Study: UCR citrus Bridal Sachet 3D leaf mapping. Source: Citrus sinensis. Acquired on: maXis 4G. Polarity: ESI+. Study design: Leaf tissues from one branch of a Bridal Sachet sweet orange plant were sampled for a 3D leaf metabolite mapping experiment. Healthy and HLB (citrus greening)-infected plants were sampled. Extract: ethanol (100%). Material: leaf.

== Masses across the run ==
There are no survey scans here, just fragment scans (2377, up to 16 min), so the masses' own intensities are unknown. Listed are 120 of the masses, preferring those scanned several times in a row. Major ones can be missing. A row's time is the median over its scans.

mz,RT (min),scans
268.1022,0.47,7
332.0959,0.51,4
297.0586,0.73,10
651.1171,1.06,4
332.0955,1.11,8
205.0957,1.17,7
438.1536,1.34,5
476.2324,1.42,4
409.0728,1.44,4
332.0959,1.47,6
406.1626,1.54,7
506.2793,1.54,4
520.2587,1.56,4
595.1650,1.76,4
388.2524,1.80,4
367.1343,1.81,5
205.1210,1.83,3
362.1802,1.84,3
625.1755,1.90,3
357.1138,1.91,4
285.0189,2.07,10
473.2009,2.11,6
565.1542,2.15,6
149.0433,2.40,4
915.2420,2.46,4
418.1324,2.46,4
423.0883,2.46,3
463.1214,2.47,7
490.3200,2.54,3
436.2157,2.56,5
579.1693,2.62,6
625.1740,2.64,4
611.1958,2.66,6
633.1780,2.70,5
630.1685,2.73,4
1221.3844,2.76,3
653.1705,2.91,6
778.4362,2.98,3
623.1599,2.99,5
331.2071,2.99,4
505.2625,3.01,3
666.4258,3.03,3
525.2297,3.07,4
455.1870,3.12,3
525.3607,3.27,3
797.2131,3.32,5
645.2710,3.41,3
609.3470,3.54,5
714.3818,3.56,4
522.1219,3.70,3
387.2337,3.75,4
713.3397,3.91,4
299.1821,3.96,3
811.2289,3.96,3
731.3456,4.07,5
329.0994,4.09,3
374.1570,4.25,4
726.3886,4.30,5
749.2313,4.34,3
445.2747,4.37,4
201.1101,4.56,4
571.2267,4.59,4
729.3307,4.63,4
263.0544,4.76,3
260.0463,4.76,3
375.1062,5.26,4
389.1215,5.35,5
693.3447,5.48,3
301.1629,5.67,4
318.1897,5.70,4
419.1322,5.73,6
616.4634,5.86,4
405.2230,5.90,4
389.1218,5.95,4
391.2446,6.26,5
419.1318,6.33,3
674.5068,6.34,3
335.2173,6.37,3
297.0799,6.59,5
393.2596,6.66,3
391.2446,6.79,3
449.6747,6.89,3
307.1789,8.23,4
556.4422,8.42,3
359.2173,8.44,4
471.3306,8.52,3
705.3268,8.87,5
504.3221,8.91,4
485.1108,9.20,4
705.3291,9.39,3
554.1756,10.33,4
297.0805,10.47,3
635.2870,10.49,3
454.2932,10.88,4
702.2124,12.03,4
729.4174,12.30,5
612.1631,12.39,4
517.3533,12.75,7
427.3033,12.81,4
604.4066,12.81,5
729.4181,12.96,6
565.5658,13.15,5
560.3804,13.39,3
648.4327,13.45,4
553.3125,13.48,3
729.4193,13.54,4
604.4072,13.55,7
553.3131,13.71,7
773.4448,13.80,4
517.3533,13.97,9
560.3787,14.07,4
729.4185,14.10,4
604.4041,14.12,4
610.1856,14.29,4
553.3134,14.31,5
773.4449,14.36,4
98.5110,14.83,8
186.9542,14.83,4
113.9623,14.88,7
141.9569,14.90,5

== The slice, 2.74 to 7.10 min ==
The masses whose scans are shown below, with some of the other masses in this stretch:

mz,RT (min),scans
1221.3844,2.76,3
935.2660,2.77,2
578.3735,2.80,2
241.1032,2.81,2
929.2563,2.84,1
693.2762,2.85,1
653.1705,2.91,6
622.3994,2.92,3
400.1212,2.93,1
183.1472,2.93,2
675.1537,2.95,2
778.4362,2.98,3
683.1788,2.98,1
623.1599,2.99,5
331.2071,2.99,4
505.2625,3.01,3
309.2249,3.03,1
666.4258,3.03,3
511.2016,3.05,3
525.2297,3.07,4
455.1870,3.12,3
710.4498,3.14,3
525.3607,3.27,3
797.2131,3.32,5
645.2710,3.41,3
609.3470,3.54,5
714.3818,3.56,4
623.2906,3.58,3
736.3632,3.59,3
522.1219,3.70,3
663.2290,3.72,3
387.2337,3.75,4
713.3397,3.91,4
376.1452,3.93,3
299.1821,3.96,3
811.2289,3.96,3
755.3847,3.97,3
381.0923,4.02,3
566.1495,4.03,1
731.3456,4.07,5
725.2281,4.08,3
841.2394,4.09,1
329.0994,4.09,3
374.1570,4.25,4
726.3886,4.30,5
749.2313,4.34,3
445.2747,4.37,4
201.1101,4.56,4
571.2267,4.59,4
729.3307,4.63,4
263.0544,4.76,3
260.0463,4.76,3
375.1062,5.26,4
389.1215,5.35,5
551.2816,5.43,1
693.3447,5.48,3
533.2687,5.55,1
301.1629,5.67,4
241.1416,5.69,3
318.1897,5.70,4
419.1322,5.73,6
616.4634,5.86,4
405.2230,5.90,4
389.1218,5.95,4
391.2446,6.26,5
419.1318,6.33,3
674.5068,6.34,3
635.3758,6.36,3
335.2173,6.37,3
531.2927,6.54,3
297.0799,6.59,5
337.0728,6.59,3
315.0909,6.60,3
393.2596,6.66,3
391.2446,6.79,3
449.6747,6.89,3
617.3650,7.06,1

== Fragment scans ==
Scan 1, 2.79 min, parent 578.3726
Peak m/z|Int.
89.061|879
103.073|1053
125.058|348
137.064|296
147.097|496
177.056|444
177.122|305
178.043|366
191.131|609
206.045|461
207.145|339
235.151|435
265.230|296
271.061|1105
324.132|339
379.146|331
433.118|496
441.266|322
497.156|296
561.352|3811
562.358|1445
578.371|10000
The ion is C25H56NO13+. A better scan would help confirm this.

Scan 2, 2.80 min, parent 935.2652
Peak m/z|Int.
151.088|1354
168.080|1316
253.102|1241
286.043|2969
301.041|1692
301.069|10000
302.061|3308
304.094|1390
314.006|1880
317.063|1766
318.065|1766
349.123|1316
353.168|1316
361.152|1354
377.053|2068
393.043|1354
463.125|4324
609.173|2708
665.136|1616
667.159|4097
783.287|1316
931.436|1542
Tentative composition C39H51O26+.
Fragment ions: 667.159 C22H35O23+; 393.043 C17H13O11+; 377.053 C10H17O15+; 349.123 C25H17O2+; 317.063 C16H13O7+; 301.069 C16H13O6+; 301.041 C8H13O12+; 253.102 C20H13+
Ranked candidates for C39H50O26 [M+H]+: COc1c(O)cc2c(=O)c(-c3ccccc3OC3OC(CO)C(O)(C4OCC(O)C(O)C4O)C(O)(OC4OC(CO)C(O)C(O)C4O)C3O)coc2c1OC1OC(CO)C(O)C(O)C1O (0.05); COc1cc(-c2oc3cc(O)cc(O)c3c(=O)c2OC2OC(CO)C(O)C(OC3OC(CO)C(O)C(O)C3O)C2OC2OCC(O)C(O)C2O)ccc1OC1OC(CO)C(O)C(O)C1O (0.05); something else (0.90)

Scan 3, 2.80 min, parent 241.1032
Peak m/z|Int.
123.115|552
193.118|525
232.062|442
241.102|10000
The ion is C10H18NaO5+. This ion alone may not settle the call.

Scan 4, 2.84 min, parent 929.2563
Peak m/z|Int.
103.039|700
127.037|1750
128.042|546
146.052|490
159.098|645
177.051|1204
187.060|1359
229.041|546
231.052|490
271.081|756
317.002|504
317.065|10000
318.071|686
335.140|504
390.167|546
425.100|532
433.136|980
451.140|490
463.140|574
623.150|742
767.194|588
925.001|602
Likely formula C40H52O27 ([M+H-2H2O]+, ion C40H49O25+). Likely class: Flavonoids.
Fragment ions: 767.194 C34H39O20+; 623.150 C17H35O24+; 433.136 C18H25O12+; 425.100 C26H17O6+; 335.140 C25H19O+; 317.065 C16H13O7+; 271.081 C12H15O7+; 187.060 C8H11O5+; 127.037 C6H7O3+; 103.039 C4H7O3+

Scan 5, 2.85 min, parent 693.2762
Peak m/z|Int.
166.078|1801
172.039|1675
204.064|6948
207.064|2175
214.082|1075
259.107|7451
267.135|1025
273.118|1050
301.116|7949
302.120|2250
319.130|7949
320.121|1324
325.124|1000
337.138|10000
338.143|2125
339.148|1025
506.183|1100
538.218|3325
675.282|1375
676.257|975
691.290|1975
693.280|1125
Likely formula C35H40N4O11 ([M+H]+, ion C35H41N4O11+). A better scan would help confirm this.
Fragment ions: 693.280 precursor; 506.183 C28H28NO8+; 337.138 C16H21N2O6+; 320.121 C15H18N3O5+; 301.116 C16H17N2O4+; 259.107 C14H15N2O3+; 214.082 C8H12N3O4+; 207.064 C11H11O4+; 204.064 C11H10NO3+; 172.039 C10H6NO2+

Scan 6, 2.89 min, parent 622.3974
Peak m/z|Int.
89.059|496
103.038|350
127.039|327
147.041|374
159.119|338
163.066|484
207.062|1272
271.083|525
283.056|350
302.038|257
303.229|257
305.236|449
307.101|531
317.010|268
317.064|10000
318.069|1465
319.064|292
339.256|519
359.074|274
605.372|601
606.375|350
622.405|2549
Tentative composition C27H60NO14+. A better scan would help confirm this.

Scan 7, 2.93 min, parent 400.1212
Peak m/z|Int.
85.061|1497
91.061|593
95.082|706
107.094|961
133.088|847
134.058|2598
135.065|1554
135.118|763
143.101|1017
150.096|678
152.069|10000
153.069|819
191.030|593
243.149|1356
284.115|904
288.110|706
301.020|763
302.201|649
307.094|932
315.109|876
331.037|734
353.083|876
Likely formula C17H21NO10 ([M+H]+, ion C17H22NO10+). A better scan would help confirm this.
Fragment ions: 353.083 C16H17O9+ (CH5NO lost); 288.110 C12H18NO7+; 152.069 C8H10NO2+; 135.065 C5H11O4+; 134.058 C8H8NO+
Ranked candidates for C17H21NO10 [M+H]+: CNc1ccccc1C(=O)OC1OC(COC(=O)CC(=O)O)C(O)C(O)C1O (in silico) (0.12); something else (0.88)

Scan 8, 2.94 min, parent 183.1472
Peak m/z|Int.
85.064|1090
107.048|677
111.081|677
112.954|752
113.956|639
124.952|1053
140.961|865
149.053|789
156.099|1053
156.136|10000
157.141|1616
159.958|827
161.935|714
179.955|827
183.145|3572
Likely formula C10H18N2O ([M+H]+, ion C10H19N2O+). A better scan would help confirm this.
Fragment ions: 156.136 C9H18NO+ (HCN lost); 111.081 C7H11O+ (C3H8N2 lost); 85.064 C5H9O+ (C5H10N2 lost)

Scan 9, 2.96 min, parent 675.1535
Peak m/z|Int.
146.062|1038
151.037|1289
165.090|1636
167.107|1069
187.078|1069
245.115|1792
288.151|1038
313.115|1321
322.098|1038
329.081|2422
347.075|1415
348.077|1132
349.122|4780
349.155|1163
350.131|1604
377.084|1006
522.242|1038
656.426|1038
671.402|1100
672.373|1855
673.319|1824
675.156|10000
Tentative composition C29H32NaO17+.
Fragment ions: 675.156 precursor; 167.107 C10H15O2+

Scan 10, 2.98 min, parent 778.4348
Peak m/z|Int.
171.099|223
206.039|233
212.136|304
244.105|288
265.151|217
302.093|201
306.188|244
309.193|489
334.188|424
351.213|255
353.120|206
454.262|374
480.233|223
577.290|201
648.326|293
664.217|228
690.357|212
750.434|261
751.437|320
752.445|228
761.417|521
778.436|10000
Tentative composition C32H69NNaO18+. This ion alone may not settle the call.
Fragment ions: 778.436 precursor; 761.417 C32H66NaO18+ (NH3 lost); 306.188 C14H28NO6+

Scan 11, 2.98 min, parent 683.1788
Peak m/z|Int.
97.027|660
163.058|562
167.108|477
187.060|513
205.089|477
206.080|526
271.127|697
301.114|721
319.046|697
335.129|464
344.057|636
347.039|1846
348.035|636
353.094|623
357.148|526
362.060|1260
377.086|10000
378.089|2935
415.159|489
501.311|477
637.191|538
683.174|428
Tentative composition C30H35O18+.
Fragment ions: 683.174 precursor; 415.159 C19H27O10+; 377.086 C18H17O9+; 357.148 C24H21O3+; 347.039 C16H11O9+; 319.046 C15H11O8+; 301.114 C10H21O10+; 187.060 C8H11O5+; 167.108 C10H15O2+; 163.058 C6H11O5+; 97.027 C5H5O2+

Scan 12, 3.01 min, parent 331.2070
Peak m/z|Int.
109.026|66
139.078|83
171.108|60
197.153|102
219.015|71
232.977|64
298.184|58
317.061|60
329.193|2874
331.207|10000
Tentative composition C15H32NaO6+. This ion alone may not settle the call.

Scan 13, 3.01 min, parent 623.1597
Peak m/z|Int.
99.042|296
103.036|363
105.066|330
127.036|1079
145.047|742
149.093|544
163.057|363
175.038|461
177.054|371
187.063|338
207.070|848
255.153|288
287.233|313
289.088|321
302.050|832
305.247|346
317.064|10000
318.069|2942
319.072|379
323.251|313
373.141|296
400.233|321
Tentatively COc1cc(-c2oc3cc(O)cc(O)c3c(=O)c2OC2OC(COC(=O)CC(C)(O)CC(=O)O)C(O)C(O)C2O)ccc1O or a related isomer (C28H30O16, [M+H]+).
Fragment ions: 317.064 C16H13O7+; 175.038 C10H7O3+

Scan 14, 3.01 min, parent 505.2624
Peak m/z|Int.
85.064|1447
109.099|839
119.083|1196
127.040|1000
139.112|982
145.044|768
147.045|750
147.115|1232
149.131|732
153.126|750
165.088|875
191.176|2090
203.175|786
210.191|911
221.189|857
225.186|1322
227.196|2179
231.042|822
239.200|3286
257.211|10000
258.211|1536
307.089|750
Tentative composition C24H41O11+. A better scan would help confirm this.
Fragment ions: 257.211 C15H29O3+; 239.200 C15H27O2+; 225.186 C14H25O2+; 221.189 C15H25O+; 153.126 C10H17O+; 149.131 C11H17+; 147.115 C11H15+; 147.045 C9H7O2+; 139.112 C9H15O+; 85.064 C5H9O+

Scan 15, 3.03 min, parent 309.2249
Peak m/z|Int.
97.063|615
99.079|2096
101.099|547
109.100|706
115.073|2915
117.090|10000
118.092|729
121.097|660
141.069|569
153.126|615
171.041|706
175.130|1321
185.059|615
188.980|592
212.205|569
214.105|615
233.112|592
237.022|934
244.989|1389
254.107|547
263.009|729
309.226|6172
Likely formula C15H32O6 ([M+H]+, ion C15H33O6+). A better scan would help confirm this.
Fragment ions: 309.226 precursor; 153.126 C10H17O+; 117.090 C6H13O2+; 109.100 C8H13+; 99.079 C6H11O+
Ranked candidates for C15H32O6 [M+H]+: PPG (5), CC(O)COC(C)COC(C)COC(C)COC(C)CO (0.22); CC(O)COC(C)COCC(C)OCC(C)OCC(C)O (0.03); something else (0.75)

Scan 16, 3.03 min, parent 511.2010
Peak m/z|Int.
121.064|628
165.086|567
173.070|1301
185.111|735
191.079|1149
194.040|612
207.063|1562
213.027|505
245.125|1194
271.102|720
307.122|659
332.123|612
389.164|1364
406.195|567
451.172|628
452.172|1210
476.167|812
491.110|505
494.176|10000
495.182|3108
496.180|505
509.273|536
Neutral losses: NH3 to 494.176. Candidate ion formulas, none certain: C25H30F3N2O6+, score 0.22; C23H29F2N4O7+, score 0.15. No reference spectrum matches.

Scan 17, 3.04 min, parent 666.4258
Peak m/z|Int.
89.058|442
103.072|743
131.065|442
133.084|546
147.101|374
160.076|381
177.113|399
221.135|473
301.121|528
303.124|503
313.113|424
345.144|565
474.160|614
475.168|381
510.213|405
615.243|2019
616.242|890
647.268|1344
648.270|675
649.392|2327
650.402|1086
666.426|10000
Tentative composition C29H64NO15+.

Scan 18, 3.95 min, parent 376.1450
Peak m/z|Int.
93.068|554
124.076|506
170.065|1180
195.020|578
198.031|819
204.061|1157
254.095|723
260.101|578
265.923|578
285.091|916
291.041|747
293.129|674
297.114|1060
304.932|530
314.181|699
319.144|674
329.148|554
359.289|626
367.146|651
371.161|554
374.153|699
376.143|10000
Tentative composition C22H19FN3O2+.

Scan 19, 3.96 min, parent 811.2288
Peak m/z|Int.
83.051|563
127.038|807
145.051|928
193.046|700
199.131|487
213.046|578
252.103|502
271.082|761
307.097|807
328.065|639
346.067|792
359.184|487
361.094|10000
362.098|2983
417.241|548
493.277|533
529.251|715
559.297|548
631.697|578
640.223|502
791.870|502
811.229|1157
Tentative composition C36H43O21+. Likely class: Flavonoids.
Fragment ions: 811.229 precursor; 417.241 C28H33O3+; 359.184 C21H27O5+; 307.097 C19H15O4+; 271.082 C12H15O7+; 199.131 C11H19O3+; 127.038 C6H7O3+

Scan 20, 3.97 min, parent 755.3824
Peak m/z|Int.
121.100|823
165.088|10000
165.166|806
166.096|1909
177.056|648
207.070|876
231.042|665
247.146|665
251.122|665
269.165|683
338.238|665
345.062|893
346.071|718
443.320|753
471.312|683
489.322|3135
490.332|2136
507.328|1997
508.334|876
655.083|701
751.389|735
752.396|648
No formula scored well. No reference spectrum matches.

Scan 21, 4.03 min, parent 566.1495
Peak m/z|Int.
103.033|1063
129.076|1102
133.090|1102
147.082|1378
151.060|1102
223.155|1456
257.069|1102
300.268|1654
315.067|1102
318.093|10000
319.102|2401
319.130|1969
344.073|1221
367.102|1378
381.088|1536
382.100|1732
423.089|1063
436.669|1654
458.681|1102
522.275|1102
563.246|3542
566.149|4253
Tentative composition C25H28NO14+. A better scan would help confirm this.
Fragment ions: 566.149 precursor; 423.089 C19H19O11+; 382.100 C13H20NO12+; 367.102 C17H19O9+; 344.073 C17H14NO7+; 319.130 C21H19O3+; 319.102 C13H19O9+; 315.067 C13H15O9+; 151.060 C5H11O5+

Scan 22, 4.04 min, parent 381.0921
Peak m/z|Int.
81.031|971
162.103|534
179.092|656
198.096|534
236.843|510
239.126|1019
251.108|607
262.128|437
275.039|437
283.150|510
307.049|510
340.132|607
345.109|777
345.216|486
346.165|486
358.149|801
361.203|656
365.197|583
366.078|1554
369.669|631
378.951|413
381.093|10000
Tentative composition C19H18NaO7+. A better scan would help confirm this.

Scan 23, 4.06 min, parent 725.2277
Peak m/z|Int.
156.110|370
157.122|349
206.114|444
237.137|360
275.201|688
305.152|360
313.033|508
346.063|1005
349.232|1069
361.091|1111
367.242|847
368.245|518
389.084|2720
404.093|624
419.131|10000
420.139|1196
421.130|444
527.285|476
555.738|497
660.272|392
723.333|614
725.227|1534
Tentative composition C33H41O18+.
Fragment ions: 725.227 precursor; 419.131 C21H23O9+; 389.084 C19H17O9+; 367.242 C28H31+; 361.091 C18H17O8+; 313.033 C16H9O7+; 275.201 C18H27O2+
Ranked candidates for C33H40O18 [M+H]+: Natsudaidain 3-(4-O-3-hydroxy-3-methylglutaroylglucoside), COc1ccc(-c2oc3c(OC)c(OC)c(OC)c(OC)c3c(=O)c2OC2OC(CO)C(OC(=O)CC(C)(O)CC(=O)O)C(O)C2O)cc1OC (0.15); COc1ccc(-c2oc3c(OC)c(OC)c(OC)c(OC)c3c(=O)c2OC2OC(COC(=O)CC(C)(O)CC(=O)O)C(O)C(O)C2O)cc1OC (0.12); something else (0.73)

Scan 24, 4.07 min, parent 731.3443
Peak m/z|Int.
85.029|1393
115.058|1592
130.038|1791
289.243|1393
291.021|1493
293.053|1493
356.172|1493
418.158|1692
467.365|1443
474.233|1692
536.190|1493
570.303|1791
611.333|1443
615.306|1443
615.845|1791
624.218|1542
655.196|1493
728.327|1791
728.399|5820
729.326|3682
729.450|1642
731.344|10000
Small ions: 85.029 C4H5O2+. No formula scored well. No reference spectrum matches.

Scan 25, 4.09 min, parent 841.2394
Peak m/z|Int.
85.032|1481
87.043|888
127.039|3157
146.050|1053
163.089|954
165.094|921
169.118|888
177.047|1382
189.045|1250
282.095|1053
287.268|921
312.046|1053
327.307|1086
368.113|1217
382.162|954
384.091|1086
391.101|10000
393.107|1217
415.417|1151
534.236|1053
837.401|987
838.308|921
Tentative composition C37H45O22+. A better scan would help confirm this.
Fragment ions: 391.101 C19H19O9+; 127.039 C6H7O3+; 87.043 C4H7O2+

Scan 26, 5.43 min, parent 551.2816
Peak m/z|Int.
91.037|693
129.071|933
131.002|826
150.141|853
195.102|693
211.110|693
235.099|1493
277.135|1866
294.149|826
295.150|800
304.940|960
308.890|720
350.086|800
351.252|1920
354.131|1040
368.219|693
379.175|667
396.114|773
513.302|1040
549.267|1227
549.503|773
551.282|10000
Small ions: 91.037 C3H7O3+. No formula scored well. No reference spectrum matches.

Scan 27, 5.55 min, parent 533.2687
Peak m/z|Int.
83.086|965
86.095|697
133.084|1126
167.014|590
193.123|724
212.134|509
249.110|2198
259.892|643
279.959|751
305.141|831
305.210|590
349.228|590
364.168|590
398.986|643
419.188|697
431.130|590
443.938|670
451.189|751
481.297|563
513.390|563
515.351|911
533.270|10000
Small ions: 86.095 C5H12N+, 83.086 C6H11+. No formula scored well. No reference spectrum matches.

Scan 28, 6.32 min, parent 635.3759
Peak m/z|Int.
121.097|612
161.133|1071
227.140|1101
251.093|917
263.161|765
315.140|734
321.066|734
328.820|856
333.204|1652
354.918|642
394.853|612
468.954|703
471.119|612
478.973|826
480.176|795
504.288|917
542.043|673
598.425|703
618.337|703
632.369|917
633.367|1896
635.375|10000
Small ions: 161.133 C12H17+. No formula scored well. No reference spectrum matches.

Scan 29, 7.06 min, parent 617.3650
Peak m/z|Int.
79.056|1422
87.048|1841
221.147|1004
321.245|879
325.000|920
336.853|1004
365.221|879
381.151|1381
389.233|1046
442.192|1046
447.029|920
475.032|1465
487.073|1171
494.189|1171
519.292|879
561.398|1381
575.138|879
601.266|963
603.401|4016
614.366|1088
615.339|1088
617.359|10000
No formula scored well. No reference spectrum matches.

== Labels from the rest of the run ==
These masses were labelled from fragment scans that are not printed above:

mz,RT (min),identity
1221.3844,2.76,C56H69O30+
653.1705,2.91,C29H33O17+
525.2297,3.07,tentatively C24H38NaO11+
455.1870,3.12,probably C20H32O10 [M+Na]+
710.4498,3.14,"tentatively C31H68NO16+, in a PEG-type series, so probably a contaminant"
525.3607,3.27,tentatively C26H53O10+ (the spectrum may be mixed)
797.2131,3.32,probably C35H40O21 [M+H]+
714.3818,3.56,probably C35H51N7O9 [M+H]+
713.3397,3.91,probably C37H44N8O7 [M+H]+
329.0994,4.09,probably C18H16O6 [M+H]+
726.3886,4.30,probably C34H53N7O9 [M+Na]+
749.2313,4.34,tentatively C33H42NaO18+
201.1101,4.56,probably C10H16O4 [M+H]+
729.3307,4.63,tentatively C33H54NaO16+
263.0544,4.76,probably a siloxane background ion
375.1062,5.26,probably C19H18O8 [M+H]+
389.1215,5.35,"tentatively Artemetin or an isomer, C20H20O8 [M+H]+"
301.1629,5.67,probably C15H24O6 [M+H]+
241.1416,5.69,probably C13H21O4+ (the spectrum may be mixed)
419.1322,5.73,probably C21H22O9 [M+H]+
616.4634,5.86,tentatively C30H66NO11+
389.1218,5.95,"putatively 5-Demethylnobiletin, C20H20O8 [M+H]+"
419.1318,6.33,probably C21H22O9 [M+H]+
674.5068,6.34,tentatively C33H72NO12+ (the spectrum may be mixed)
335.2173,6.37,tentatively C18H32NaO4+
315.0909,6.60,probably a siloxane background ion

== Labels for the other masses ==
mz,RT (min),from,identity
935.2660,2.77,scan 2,tentatively C39H51O26+
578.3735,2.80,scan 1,"probably C25H56NO13+, in a PEG-type series, so probably a contaminant"
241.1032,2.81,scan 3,probably C10H18NaO5+
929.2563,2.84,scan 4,probably C40H52O27 [M+H-2H2O]+
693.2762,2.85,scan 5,probably C35H40N4O11 [M+H]+
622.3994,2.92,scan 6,"tentatively C27H60NO14+, in a PEG-type series, so probably a contaminant"
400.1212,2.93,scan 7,probably C17H21NO10 [M+H]+
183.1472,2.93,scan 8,probably C10H18N2O [M+H]+
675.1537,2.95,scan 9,tentatively C29H32NaO17+
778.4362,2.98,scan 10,tentatively C32H69NNaO18+
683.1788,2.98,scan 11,tentatively C30H35O18+
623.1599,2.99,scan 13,"tentatively COc1cc(-c2oc3cc(O)cc(O)c3c(=O)c2OC2OC(COC(=O)CC(C)(O)CC(=O)O)C(O)C(O)C2O)ccc1O or an isomer, C28H30O16 [M+H]+"
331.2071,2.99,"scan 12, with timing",probably [M+Na]+ of the molecule that gives 309.2249 (C15H32O6)
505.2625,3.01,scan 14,tentatively C24H41O11+
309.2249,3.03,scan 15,probably C15H32O6 [M+H]+
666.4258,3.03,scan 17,"tentatively C29H64NO15+, in a PEG-type series, so probably a contaminant"
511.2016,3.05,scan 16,unassigned
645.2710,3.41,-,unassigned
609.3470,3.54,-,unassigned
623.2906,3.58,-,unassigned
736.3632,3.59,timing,probably [M+Na]+ of the molecule that gives 714.3818 (C35H51N7O9)
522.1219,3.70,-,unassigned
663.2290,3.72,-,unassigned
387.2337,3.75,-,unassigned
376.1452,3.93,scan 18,tentatively C22H19FN3O2+
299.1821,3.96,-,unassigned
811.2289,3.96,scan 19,tentatively C36H43O21+
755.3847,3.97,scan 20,unassigned
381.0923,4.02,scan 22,tentatively C19H18NaO7+
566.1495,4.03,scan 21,tentatively C25H28NO14+
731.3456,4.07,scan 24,unassigned
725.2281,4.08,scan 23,tentatively C33H41O18+
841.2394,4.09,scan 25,tentatively C37H45O22+
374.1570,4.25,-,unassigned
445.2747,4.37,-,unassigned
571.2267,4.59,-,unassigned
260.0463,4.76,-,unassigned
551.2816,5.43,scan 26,unassigned
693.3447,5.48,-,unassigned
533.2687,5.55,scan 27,unassigned
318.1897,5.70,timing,probably [M+NH4]+ of the molecule that gives 301.1629 (C15H24O6)
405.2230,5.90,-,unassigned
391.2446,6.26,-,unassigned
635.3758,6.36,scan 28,unassigned
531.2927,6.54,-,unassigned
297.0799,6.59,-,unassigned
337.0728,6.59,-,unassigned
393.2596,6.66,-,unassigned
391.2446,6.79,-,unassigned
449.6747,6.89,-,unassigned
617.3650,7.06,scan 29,unassigned

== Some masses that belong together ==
- At 3.03 min, 2 masses probably come from one molecule, C15H32O6: 309.2249 [M+H]+ and 331.2071 [M+Na]+.
- At 3.56 min, 2 masses probably come from one molecule, C35H51N7O9: 714.3818 [M+H]+ and 736.3632 [M+Na]+.
- At 5.67 min, 2 masses probably come from one molecule, C15H24O6: 301.1629 [M+H]+ and 318.1897 [M+NH4]+.